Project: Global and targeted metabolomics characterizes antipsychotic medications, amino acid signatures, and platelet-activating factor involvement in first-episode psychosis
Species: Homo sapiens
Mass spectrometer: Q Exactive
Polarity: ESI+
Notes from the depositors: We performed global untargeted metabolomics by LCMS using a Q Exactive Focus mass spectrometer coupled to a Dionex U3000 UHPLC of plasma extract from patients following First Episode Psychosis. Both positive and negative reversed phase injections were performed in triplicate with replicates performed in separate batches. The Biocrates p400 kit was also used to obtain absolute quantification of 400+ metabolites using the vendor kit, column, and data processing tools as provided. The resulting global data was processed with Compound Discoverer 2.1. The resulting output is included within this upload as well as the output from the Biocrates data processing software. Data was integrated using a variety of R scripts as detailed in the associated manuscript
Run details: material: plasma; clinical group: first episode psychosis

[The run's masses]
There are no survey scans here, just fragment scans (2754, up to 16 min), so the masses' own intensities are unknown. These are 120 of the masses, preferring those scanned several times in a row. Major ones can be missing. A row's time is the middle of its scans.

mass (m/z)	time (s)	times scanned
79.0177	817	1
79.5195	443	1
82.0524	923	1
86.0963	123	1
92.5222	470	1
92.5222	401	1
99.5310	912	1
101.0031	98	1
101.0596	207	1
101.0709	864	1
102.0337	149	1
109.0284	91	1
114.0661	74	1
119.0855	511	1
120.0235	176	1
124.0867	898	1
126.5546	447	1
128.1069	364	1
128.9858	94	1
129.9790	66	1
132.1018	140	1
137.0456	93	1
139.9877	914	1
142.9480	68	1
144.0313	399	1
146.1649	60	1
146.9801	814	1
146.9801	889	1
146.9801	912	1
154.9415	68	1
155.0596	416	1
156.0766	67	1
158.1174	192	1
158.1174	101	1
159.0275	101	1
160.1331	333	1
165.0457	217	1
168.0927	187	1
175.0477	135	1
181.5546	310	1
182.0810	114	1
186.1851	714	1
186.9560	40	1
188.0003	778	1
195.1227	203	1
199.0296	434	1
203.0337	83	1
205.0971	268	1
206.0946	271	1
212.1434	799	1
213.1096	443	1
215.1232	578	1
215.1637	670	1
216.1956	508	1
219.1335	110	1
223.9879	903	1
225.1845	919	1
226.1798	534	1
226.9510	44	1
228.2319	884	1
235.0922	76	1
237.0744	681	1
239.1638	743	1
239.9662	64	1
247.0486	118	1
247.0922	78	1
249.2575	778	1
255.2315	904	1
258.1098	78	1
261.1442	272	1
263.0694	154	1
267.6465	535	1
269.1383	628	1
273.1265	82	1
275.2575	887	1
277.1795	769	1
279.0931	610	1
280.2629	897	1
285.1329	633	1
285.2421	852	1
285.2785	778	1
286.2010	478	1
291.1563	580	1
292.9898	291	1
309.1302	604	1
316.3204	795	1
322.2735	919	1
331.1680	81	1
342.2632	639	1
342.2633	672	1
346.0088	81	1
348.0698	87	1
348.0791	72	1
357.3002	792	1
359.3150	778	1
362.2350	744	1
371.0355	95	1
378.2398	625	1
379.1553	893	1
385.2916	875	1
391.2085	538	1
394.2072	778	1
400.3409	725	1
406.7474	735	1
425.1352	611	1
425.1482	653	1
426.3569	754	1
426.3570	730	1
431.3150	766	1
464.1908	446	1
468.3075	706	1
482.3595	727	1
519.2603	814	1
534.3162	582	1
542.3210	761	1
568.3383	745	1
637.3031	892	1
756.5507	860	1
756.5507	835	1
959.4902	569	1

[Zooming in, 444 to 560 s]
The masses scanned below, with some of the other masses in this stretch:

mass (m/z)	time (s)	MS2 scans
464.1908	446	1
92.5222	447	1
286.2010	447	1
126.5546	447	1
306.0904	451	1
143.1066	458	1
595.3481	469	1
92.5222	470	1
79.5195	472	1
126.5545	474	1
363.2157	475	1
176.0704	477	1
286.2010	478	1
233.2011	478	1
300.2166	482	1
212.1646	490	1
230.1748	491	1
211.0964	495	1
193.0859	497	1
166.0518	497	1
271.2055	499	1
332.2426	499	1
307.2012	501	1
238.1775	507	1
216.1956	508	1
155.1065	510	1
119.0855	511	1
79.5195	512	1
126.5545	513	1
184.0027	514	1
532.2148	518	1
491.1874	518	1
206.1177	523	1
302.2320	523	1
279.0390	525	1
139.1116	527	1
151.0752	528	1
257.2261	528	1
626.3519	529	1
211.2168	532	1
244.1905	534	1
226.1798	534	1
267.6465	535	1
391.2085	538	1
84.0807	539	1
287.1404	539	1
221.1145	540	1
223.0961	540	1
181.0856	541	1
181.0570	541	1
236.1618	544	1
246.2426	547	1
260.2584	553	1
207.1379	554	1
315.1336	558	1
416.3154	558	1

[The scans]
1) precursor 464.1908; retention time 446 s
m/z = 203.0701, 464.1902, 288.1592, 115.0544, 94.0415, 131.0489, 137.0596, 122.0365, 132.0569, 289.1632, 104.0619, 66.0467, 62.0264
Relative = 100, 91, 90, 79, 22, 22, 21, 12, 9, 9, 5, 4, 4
C23H30NO9+; most likely C23H29NO9 as [M+H]+. No structure assigned. Confidence 0.93. Class: Organooxygen compounds.
Peak formulas, by exact mass: 94.0415 = C6H6O+• | 115.0544 = C9H7+ | 122.0365 = C7H6O2+• | 131.0489 = C9H7O+ | 137.0596 = C8H9O2+ | 203.0701 = C12H11O3+ | 288.1592 = C17H22NO3+ | 464.1902 = C23H30NO9+ precursor
Structure candidates for C23H29NO9 [M+H]+, most likely first: COc1cc(C=CC=CC(=O)N2CCCCC2)ccc1OC1OC(C(=O)O)C(O)C(O)C1O (in silico): 0.22 | other: 0.78

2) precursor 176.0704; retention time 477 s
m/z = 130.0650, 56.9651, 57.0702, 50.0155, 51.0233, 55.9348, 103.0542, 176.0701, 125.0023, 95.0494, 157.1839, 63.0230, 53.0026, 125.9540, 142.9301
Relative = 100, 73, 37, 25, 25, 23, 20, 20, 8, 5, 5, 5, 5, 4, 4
C10H10NO2+; most likely C10H9NO2 as [M+H]+. No structure assigned. Confidence 0.97.
Peak formulas, by exact mass: 50.0155 = C4H2+• | 51.0233 = C4H3+ | 53.0026 = C3HO+ | 63.0230 = C5H3+ | 95.0494 = C6H7O+ (C4H3NO lost) | 103.0542 = C8H7+ (C2H3NO2 lost) | 130.0650 = C9H8N+ (CH2O2 lost) | 176.0701 = C10H10NO2+ precursor
Structure candidates for C10H9NO2 [M+H]+, most likely first: Indole-3-acetic acid, O=C(O)Cc1c[nH]c2ccccc12: 0.39 | other: 0.61

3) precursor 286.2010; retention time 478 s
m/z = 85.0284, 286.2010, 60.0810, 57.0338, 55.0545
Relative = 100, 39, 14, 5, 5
Composition C15H28NO4+; not identified further. Confidence 1.00. Class: Fatty Acyls.
Peak formulas, by exact mass: 55.0545 = C4H7+ | 57.0338 = C3H5O+ | 60.0810 = C3H10N+ | 85.0284 = C4H5O2+ | 286.2010 = C15H28NO4+ precursor

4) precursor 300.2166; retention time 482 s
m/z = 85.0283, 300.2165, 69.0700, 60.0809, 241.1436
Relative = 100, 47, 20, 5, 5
Level 3: CAR 9:1 | C16H29NO4 | [M+H]+. Double-bond position and branching are not determined.
Peak formulas, by exact mass: 60.0809 = C3H10N+ | 69.0700 = C5H9+ | 85.0283 = C4H5O2+ | 241.1436 = C13H21O4+ (C3H9N lost) | 300.2165 = C16H30NO4+ precursor

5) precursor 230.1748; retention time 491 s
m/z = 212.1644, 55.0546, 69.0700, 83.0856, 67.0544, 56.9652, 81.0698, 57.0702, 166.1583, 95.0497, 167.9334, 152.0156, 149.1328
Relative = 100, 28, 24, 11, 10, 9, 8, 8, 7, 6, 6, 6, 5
C12H24NO3+; most likely C12H23NO3 as [M+H]+. No structure assigned. Confidence 0.95.
Peak formulas, by exact mass: 55.0546 = C4H7+ | 57.0702 = C4H9+ | 67.0544 = C5H7+ | 69.0700 = C5H9+ | 81.0698 = C6H9+ | 83.0856 = C6H11+ | 95.0497 = C6H7O+ | 149.1328 = C11H17+ | 166.1583 = C11H20N+ (CH2O2 + H2O lost) | 212.1644 = C12H22NO2+ (H2O lost)

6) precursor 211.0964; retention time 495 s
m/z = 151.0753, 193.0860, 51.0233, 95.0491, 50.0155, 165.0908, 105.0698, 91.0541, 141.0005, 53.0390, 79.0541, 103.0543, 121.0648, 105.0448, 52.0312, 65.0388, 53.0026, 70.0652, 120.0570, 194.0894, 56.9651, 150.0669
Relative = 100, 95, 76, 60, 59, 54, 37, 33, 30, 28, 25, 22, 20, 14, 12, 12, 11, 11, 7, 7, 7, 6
Level 4: C11H14O4 | [M+H]+.
Peak formulas, by exact mass: 50.0155 = C4H2+• | 51.0233 = C4H3+ | 53.0026 = C3HO+ | 53.0390 = C4H5+ | 65.0388 = C5H5+ | 79.0541 = C6H7+ | 91.0541 = C7H7+ | 95.0491 = C6H7O+ | 103.0543 = C8H7+ | 105.0698 = C8H9+ | 121.0648 = C8H9O+ (C3H6O3 lost) | 151.0753 = C9H11O2+ (C2H4O2 lost) | 165.0908 = C10H13O2+ (CH2O2 lost) | 193.0860 = C11H13O3+ (H2O lost)

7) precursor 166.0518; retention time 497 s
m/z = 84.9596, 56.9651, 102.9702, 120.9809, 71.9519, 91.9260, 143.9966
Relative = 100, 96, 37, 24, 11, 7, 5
Likely calcium adduct ion: CaC5H10N4+. Confidence 0.59.

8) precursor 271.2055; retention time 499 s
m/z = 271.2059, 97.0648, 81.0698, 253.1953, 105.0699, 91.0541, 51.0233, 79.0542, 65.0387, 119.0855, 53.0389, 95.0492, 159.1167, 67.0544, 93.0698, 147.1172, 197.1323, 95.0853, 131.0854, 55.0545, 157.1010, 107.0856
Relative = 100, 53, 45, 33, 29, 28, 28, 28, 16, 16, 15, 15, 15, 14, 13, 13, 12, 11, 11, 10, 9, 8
Composition C19H27O+; not identified further. Confidence 1.00.
Peak formulas, by exact mass: 51.0233 = C4H3+ | 53.0389 = C4H5+ | 55.0545 = C4H7+ | 65.0387 = C5H5+ | 67.0544 = C5H7+ | 79.0542 = C6H7+ | 81.0698 = C6H9+ | 91.0541 = C7H7+ | 93.0698 = C7H9+ | 95.0492 = C6H7O+ | 95.0853 = C7H11+ | 97.0648 = C6H9O+ | 105.0699 = C8H9+ | 107.0856 = C8H11+ | 119.0855 = C9H11+ | 131.0854 = C10H11+ | 147.1172 = C11H15+ | 157.1010 = C12H13+ | 159.1167 = C12H15+ | 197.1323 = C15H17+ (C4H10O lost) | 253.1953 = C19H25+ (H2O lost) | 271.2059 = C19H27O+ precursor
Structure candidates for C19H26O [M+H]+, most likely first: CC12CCC3C(C=CC4=CCCCC43C)C1CCC2=O: 0.26 | other: 0.74

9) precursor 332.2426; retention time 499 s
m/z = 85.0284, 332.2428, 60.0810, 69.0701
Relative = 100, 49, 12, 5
Level 3: CAR 10:0;O | C17H33NO5 | [M+H]+.
Peak formulas, by exact mass: 60.0810 = C3H10N+ | 69.0701 = C5H9+ | 85.0284 = C4H5O2+ | 332.2428 = C17H34NO5+ precursor

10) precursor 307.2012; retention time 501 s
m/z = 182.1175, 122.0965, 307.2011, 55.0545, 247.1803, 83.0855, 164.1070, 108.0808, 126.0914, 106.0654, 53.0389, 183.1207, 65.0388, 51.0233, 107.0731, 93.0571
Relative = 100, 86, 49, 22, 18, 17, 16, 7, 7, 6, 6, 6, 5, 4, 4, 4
Ion formula probably C17H27N2O3+. Confidence 0.51.
Peak formulas, by exact mass: 51.0233 = C4H3+ | 53.0389 = C4H5+ | 55.0545 = C4H7+ | 65.0388 = C5H5+ | 83.0855 = C6H11+ | 106.0654 = C7H8N+ | 108.0808 = C7H10N+ | 122.0965 = C8H12N+ | 126.0914 = C7H12NO+ | 164.1070 = C10H14NO+ | 182.1175 = C10H16NO2+ | 247.1803 = C15H23N2O+ (C2H4O2 lost) | 307.2011 = C17H27N2O3+ precursor

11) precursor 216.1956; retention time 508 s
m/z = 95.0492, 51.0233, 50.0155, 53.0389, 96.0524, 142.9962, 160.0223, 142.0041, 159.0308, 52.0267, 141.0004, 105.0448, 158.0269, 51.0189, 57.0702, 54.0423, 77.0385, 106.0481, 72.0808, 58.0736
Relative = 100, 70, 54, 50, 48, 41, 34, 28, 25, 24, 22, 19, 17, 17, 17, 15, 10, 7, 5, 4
Composition C12H26NO2+; not identified further. This ion alone may not settle the call. Confidence 0.95.
Peak formulas, by exact mass: 50.0155 = C4H2+• | 51.0233 = C4H3+ | 53.0389 = C4H5+ | 57.0702 = C4H9+ | 77.0385 = C6H5+ | 95.0492 = C6H7O+

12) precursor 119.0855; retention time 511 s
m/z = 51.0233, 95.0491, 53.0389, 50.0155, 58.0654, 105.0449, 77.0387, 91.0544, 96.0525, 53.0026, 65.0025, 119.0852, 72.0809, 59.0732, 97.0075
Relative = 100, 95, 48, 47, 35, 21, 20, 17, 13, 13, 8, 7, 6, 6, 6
Composition C9H11+; not identified further. Confidence 0.98.
Peak formulas, by exact mass: 50.0155 = C4H2+• | 51.0233 = C4H3+ (C5H8 lost) | 53.0389 = C4H5+ (C5H6 lost) | 77.0387 = C6H5+ (C3H6 lost) | 91.0544 = C7H7+ (C2H4 lost) | 119.0852 = C9H11+ precursor

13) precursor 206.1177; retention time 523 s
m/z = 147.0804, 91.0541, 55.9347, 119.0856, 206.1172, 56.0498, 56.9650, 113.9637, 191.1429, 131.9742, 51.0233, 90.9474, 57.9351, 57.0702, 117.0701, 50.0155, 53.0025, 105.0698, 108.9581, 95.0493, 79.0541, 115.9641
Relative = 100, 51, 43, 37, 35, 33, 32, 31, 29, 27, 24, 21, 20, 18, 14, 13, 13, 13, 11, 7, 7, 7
Composition C12H16NO2+; not identified further. Confidence 0.98.
Peak formulas, by exact mass: 50.0155 = C4H2+• | 51.0233 = C4H3+ | 53.0025 = C3HO+ | 56.0498 = C3H6N+ | 57.0702 = C4H9+ | 79.0541 = C6H7+ | 91.0541 = C7H7+ | 95.0493 = C6H7O+ | 105.0698 = C8H9+ | 117.0701 = C9H9+ (C3H7NO2 lost) | 119.0856 = C9H11+ (C3H5NO2 lost) | 147.0804 = C10H11O+ (C2H5NO lost) | 206.1172 = C12H16NO2+ precursor

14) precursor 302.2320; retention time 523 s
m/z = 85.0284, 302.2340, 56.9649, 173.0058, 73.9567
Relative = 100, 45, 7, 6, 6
Ion formula probably C16H32NO4+. Confidence 0.90. Class: Fatty Acyls.
Peak formulas, by exact mass: 85.0284 = C4H5O2+ | 302.2340 = C16H32NO4+ precursor

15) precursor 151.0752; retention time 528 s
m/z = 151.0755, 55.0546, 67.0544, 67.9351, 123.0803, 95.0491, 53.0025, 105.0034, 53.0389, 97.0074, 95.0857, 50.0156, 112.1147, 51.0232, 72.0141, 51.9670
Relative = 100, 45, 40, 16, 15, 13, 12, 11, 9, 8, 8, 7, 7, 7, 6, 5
Composition C9H11O2+; not identified further. Confidence 0.99.
Peak formulas, by exact mass: 50.0156 = C4H2+• | 51.0232 = C4H3+ | 53.0025 = C3HO+ (C6H10O lost) | 53.0389 = C4H5+ (C5H6O2 lost) | 55.0546 = C4H7+ (C5H4O2 lost) | 67.0544 = C5H7+ (C4H4O2 lost) | 95.0491 = C6H7O+ (C3H4O lost) | 95.0857 = C7H11+ (C2O2 lost) | 123.0803 = C8H11O+ (CO lost) | 151.0755 = C9H11O2+ precursor

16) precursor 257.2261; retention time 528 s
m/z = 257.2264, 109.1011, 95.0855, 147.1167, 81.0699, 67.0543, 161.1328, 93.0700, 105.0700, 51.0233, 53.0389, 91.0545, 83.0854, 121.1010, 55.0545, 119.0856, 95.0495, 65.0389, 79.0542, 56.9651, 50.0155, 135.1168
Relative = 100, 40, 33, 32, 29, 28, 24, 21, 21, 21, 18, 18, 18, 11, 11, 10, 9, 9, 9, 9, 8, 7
Composition C19H29+; not identified further. Confidence 1.00. Class: Steroids and steroid derivatives.
Peak formulas, by exact mass: 50.0155 = C4H2+• | 51.0233 = C4H3+ | 53.0389 = C4H5+ | 55.0545 = C4H7+ | 65.0389 = C5H5+ | 67.0543 = C5H7+ | 79.0542 = C6H7+ | 81.0699 = C6H9+ | 83.0854 = C6H11+ | 91.0545 = C7H7+ | 93.0700 = C7H9+ | 95.0855 = C7H11+ | 105.0700 = C8H9+ | 109.1011 = C8H13+ | 119.0856 = C9H11+ | 121.1010 = C9H13+ | 135.1168 = C10H15+ | 147.1167 = C11H15+ | 161.1328 = C12H17+ (C7H12 lost) | 257.2264 = C19H29+ precursor
Structure candidates, most likely first: Androstane-3,17-diol, CC12CCC3C(CCC4CC(O)CCC43C)C1CCC2O as [M+H-2H2O]+: 0.20 | CC12C=CCC1C1CC=C3CCCCC3(C)C1CC2 as [M+H]+: 0.12 | Androstenol, CC12C=CCC1C1CCC3CC(O)CCC3(C)C1CC2 as [M+H-H2O]+: 0.09 | CC12CCCC=C1CCC1C2CCC2(C)C(O)CCC12 as [M+H-H2O]+: 0.06 | CC12CCCC1C1C(O)C=C3CCCCC3(C)C1CC2 as [M+H-H2O]+: 0.05 | other: 0.48

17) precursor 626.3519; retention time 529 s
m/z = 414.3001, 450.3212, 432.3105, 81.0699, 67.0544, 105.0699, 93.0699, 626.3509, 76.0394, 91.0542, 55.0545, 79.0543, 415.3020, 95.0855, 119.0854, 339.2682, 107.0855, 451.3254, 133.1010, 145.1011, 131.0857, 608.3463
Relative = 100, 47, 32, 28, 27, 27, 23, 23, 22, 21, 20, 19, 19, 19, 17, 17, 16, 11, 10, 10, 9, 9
C32H52NO11+; most likely C32H51NO11 as [M+H]+. No structure assigned. Confidence 0.89. Class: Steroids and steroid derivatives.
Peak formulas, by exact mass: 55.0545 = C4H7+ | 67.0544 = C5H7+ | 76.0394 = C2H6NO2+ | 79.0543 = C6H7+ | 81.0699 = C6H9+ | 91.0542 = C7H7+ | 93.0699 = C7H9+ | 95.0855 = C7H11+ | 105.0699 = C8H9+ | 107.0855 = C8H11+ | 119.0854 = C9H11+ | 131.0857 = C10H11+ | 133.1010 = C10H13+ | 145.1011 = C11H13+ | 339.2682 = C24H35O+ | 414.3001 = C26H40NO3+ | 432.3105 = C26H42NO4+ | 450.3212 = C26H44NO5+ | 626.3509 = C32H52NO11+ precursor
Structure candidates for C32H51NO11 [M+H]+, most likely first: Glycochenodeoxycholic acid 3-glucuronide, CC(CCC(=O)NCC(=O)O)C1CCC2C3C(O)CC4CC(OC5OC(C(=O)O)C(O)C(O)C5O)CCC4(C)C3CCC12C: 0.07 | CC(CCC(=O)NCC(=O)O)C1CCC2C3CCC4CC(OC5OC(C(=O)O)C(O)C(O)C5O)CCC4(C)C3CC(O)C12C (in silico): 0.05 | other: 0.88

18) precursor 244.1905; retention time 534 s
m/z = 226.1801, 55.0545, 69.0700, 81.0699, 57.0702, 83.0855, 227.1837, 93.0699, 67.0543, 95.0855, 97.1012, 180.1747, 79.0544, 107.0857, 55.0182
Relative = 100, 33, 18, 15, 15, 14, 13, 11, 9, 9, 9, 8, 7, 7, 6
C13H26NO3+; most likely C13H25NO3 as [M+H]+. No structure assigned. Confidence 0.99. Class: Fatty Acyls.
Peak formulas, by exact mass: 55.0182 = C3H3O+ | 55.0545 = C4H7+ | 57.0702 = C4H9+ | 67.0543 = C5H7+ | 69.0700 = C5H9+ | 79.0544 = C6H7+ | 81.0699 = C6H9+ | 83.0855 = C6H11+ | 93.0699 = C7H9+ | 95.0855 = C7H11+ | 97.1012 = C7H13+ | 107.0857 = C8H11+ | 180.1747 = C12H22N+ (CH2O2 + H2O lost) | 226.1801 = C13H24NO2+ (H2O lost)

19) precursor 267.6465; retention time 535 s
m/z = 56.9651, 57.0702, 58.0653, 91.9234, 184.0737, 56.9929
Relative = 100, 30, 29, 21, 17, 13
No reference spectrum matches. No formula scored well. Fragments with one fitting formula: 58.0653 C3H8N+, 57.0702 C4H9+.

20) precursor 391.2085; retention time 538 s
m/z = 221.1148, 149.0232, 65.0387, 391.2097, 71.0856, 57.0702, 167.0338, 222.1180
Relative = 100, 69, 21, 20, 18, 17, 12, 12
C20H32NaO6+; most likely C20H32O6 as [M+Na]+. No structure assigned. Confidence 0.92.
Peak formulas, by exact mass: 57.0702 = C4H9+ | 65.0387 = C5H5+ | 71.0856 = C5H11+ | 149.0232 = C8H5O3+ | 167.0338 = C8H7O4+ | 221.1148 = C11H18NaO3+ | 391.2097 = C20H32NaO6+ precursor

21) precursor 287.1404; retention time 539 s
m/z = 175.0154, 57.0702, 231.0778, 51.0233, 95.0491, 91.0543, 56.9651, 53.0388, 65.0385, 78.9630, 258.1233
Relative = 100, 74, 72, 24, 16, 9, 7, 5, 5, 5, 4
C14H24O4P+; most likely C14H23O4P as [M+H]+. No structure assigned. Confidence 0.99.
Peak formulas, by exact mass: 51.0233 = C4H3+ | 53.0388 = C4H5+ | 57.0702 = C4H9+ | 65.0385 = C5H5+ | 91.0543 = C7H7+ | 95.0491 = C6H7O+ | 175.0154 = C6H8O4P+ | 231.0778 = C10H16O4P+ (C4H8 lost)
Structure candidates for C14H23O4P [M+H]+, most likely first: (2,4-ditert-butylphenyl) dihydrogen phosphate, CC(C)(C)c1ccc(OP(=O)(O)O)c(C(C)(C)C)c1: 0.33 | (3,5-ditert-butylphenyl) dihydrogen phosphate, CC(C)(C)c1cc(OP(=O)(O)O)cc(C(C)(C)C)c1: 0.05 | other: 0.62

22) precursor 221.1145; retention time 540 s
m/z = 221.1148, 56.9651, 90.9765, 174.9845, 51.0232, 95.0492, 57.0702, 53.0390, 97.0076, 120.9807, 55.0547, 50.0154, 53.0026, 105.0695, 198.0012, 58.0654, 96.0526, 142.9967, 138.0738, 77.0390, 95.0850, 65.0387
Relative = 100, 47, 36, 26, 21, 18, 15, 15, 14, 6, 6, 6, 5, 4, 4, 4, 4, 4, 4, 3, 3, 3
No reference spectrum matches. No formula scored well. Fragments with one fitting formula: 95.0850 C7H11+, 95.0492 C6H7O+, 65.0387 C5H5+, 58.0654 C3H8N+, 57.0702 C4H9+, 55.0547 C4H7+, 53.0390 C4H5+, 51.0232 C4H3+.

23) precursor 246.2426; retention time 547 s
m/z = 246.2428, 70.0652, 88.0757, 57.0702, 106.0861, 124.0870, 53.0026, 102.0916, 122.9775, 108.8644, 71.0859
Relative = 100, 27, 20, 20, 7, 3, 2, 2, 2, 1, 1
Composition C14H32NO2+; not identified further. Confidence 1.00.
Peak formulas, by exact mass: 57.0702 = C4H9+ | 71.0859 = C5H11+ | 246.2428 = C14H32NO2+ precursor

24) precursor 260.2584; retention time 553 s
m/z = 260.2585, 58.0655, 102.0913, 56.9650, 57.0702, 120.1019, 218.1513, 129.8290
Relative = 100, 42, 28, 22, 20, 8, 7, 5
Composition C15H34NO2+; not identified further. Confidence 1.00.
Peak formulas, by exact mass: 57.0702 = C4H9+ | 58.0655 = C3H8N+ | 102.0913 = C5H12NO+ | 120.1019 = C5H14NO2+ | 260.2585 = C15H34NO2+ precursor

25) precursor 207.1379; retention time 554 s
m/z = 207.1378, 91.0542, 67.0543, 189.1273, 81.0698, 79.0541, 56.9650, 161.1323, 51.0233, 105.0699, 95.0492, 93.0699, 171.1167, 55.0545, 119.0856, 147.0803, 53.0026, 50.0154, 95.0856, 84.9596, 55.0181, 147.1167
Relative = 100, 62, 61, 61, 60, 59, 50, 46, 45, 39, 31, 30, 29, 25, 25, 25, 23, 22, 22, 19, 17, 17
Composition C13H19O2+; not identified further. Confidence 0.99.
Peak formulas, by exact mass: 50.0154 = C4H2+• | 51.0233 = C4H3+ | 53.0026 = C3HO+ | 55.0181 = C3H3O+ | 55.0545 = C4H7+ | 67.0543 = C5H7+ | 79.0541 = C6H7+ | 81.0698 = C6H9+ | 91.0542 = C7H7+ | 93.0699 = C7H9+ | 95.0492 = C6H7O+ | 95.0856 = C7H11+ | 105.0699 = C8H9+ | 119.0856 = C9H11+ (C4H8O2 lost) | 147.0803 = C10H11O+ (C3H8O lost) | 147.1167 = C11H15+ (C2H4O2 lost) | 161.1323 = C12H17+ (CH2O2 lost) | 171.1167 = C13H15+ (2 H2O lost) | 189.1273 = C13H17O+ (H2O lost) | 207.1378 = C13H19O2+ precursor

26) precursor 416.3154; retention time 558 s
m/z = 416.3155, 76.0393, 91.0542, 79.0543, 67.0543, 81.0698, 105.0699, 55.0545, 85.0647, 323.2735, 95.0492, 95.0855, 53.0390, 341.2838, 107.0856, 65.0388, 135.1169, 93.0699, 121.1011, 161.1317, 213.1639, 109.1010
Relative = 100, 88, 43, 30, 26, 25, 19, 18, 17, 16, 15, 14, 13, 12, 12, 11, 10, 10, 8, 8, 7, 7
Composition C26H42NO3+; not identified further. Confidence 1.00. Class: Steroids and steroid derivatives.
Peak formulas, by exact mass: 53.0390 = C4H5+ | 55.0545 = C4H7+ | 65.0388 = C5H5+ | 67.0543 = C5H7+ | 76.0393 = C2H6NO2+ | 79.0543 = C6H7+ | 81.0698 = C6H9+ | 85.0647 = C5H9O+ | 91.0542 = C7H7+ | 93.0699 = C7H9+ | 95.0492 = C6H7O+ | 95.0855 = C7H11+ | 105.0699 = C8H9+ | 107.0856 = C8H11+ | 109.1010 = C8H13+ | 121.1011 = C9H13+ | 135.1169 = C10H15+ | 161.1317 = C12H17+ | 213.1639 = C16H21+ | 323.2735 = C24H35+ (C2H7NO3 lost) | 341.2838 = C24H37O+ (C2H5NO2 lost) | 416.3155 = C26H42NO3+ precursor

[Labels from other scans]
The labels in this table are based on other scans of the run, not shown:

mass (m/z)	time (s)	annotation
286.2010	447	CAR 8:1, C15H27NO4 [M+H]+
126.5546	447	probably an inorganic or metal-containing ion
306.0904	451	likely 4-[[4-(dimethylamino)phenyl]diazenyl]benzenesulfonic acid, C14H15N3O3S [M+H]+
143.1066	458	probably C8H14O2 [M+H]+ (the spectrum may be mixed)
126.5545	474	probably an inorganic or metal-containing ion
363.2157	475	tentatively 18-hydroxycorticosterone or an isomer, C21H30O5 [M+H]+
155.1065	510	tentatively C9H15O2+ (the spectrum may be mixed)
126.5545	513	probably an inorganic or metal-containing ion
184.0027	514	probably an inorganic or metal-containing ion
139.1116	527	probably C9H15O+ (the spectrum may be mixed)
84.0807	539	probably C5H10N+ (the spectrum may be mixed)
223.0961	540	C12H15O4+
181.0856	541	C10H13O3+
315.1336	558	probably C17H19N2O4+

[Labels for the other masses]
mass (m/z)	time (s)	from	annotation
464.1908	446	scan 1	probably C23H29NO9 [M+H]+
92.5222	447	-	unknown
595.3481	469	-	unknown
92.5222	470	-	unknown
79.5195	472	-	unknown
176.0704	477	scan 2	probably C10H9NO2 [M+H]+
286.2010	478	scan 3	C15H28NO4+
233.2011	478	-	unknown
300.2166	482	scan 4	CAR 9:1, C16H29NO4 [M+H]+
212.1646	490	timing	probably [M+H-H2O]+ of the molecule that gives 230.1748 (C12H23NO3)
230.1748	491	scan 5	probably C12H23NO3 [M+H]+
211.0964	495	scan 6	probably C11H14O4 [M+H]+
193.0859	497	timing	probably [M+H-H2O]+ of the molecule that gives 211.0964 (C11H14O4)
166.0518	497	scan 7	probably a calcium adduct ion
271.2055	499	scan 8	C19H27O+
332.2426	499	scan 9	CAR 10:0;O, C17H33NO5 [M+H]+
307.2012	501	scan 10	tentatively C17H27N2O3+
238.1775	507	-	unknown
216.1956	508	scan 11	probably C12H26NO2+
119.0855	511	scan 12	C9H11+
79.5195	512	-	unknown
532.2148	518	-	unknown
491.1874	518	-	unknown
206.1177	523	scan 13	C12H16NO2+
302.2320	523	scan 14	tentatively C16H32NO4+
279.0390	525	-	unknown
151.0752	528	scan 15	C9H11O2+
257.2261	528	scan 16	C19H29+
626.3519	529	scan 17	probably C32H51NO11 [M+H]+
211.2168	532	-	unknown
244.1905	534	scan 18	probably C13H25NO3 [M+H]+
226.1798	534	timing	probably [M+H-H2O]+ of the molecule that gives 244.1905 (C13H25NO3)
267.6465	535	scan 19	unknown
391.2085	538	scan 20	probably C20H32O6 [M+Na]+
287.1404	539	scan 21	probably C14H23O4P [M+H]+
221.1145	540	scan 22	unknown
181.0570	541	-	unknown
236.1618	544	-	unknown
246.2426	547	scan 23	C14H32NO2+
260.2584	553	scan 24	C15H34NO2+
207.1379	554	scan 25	C13H19O2+
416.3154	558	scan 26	C26H42NO3+

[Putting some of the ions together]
- At 491 s, 2 masses probably come from one molecule, C12H23NO3: 230.1748 [M+H]+ and 212.1646 [M+H-H2O]+.
- At 495 s, 2 masses probably come from one molecule, C11H14O4: 211.0964 [M+H]+ and 193.0859 [M+H-H2O]+.
- At 534 s, 2 masses probably come from one molecule, C13H25NO3: 244.1905 [M+H]+ and 226.1798 [M+H-H2O]+.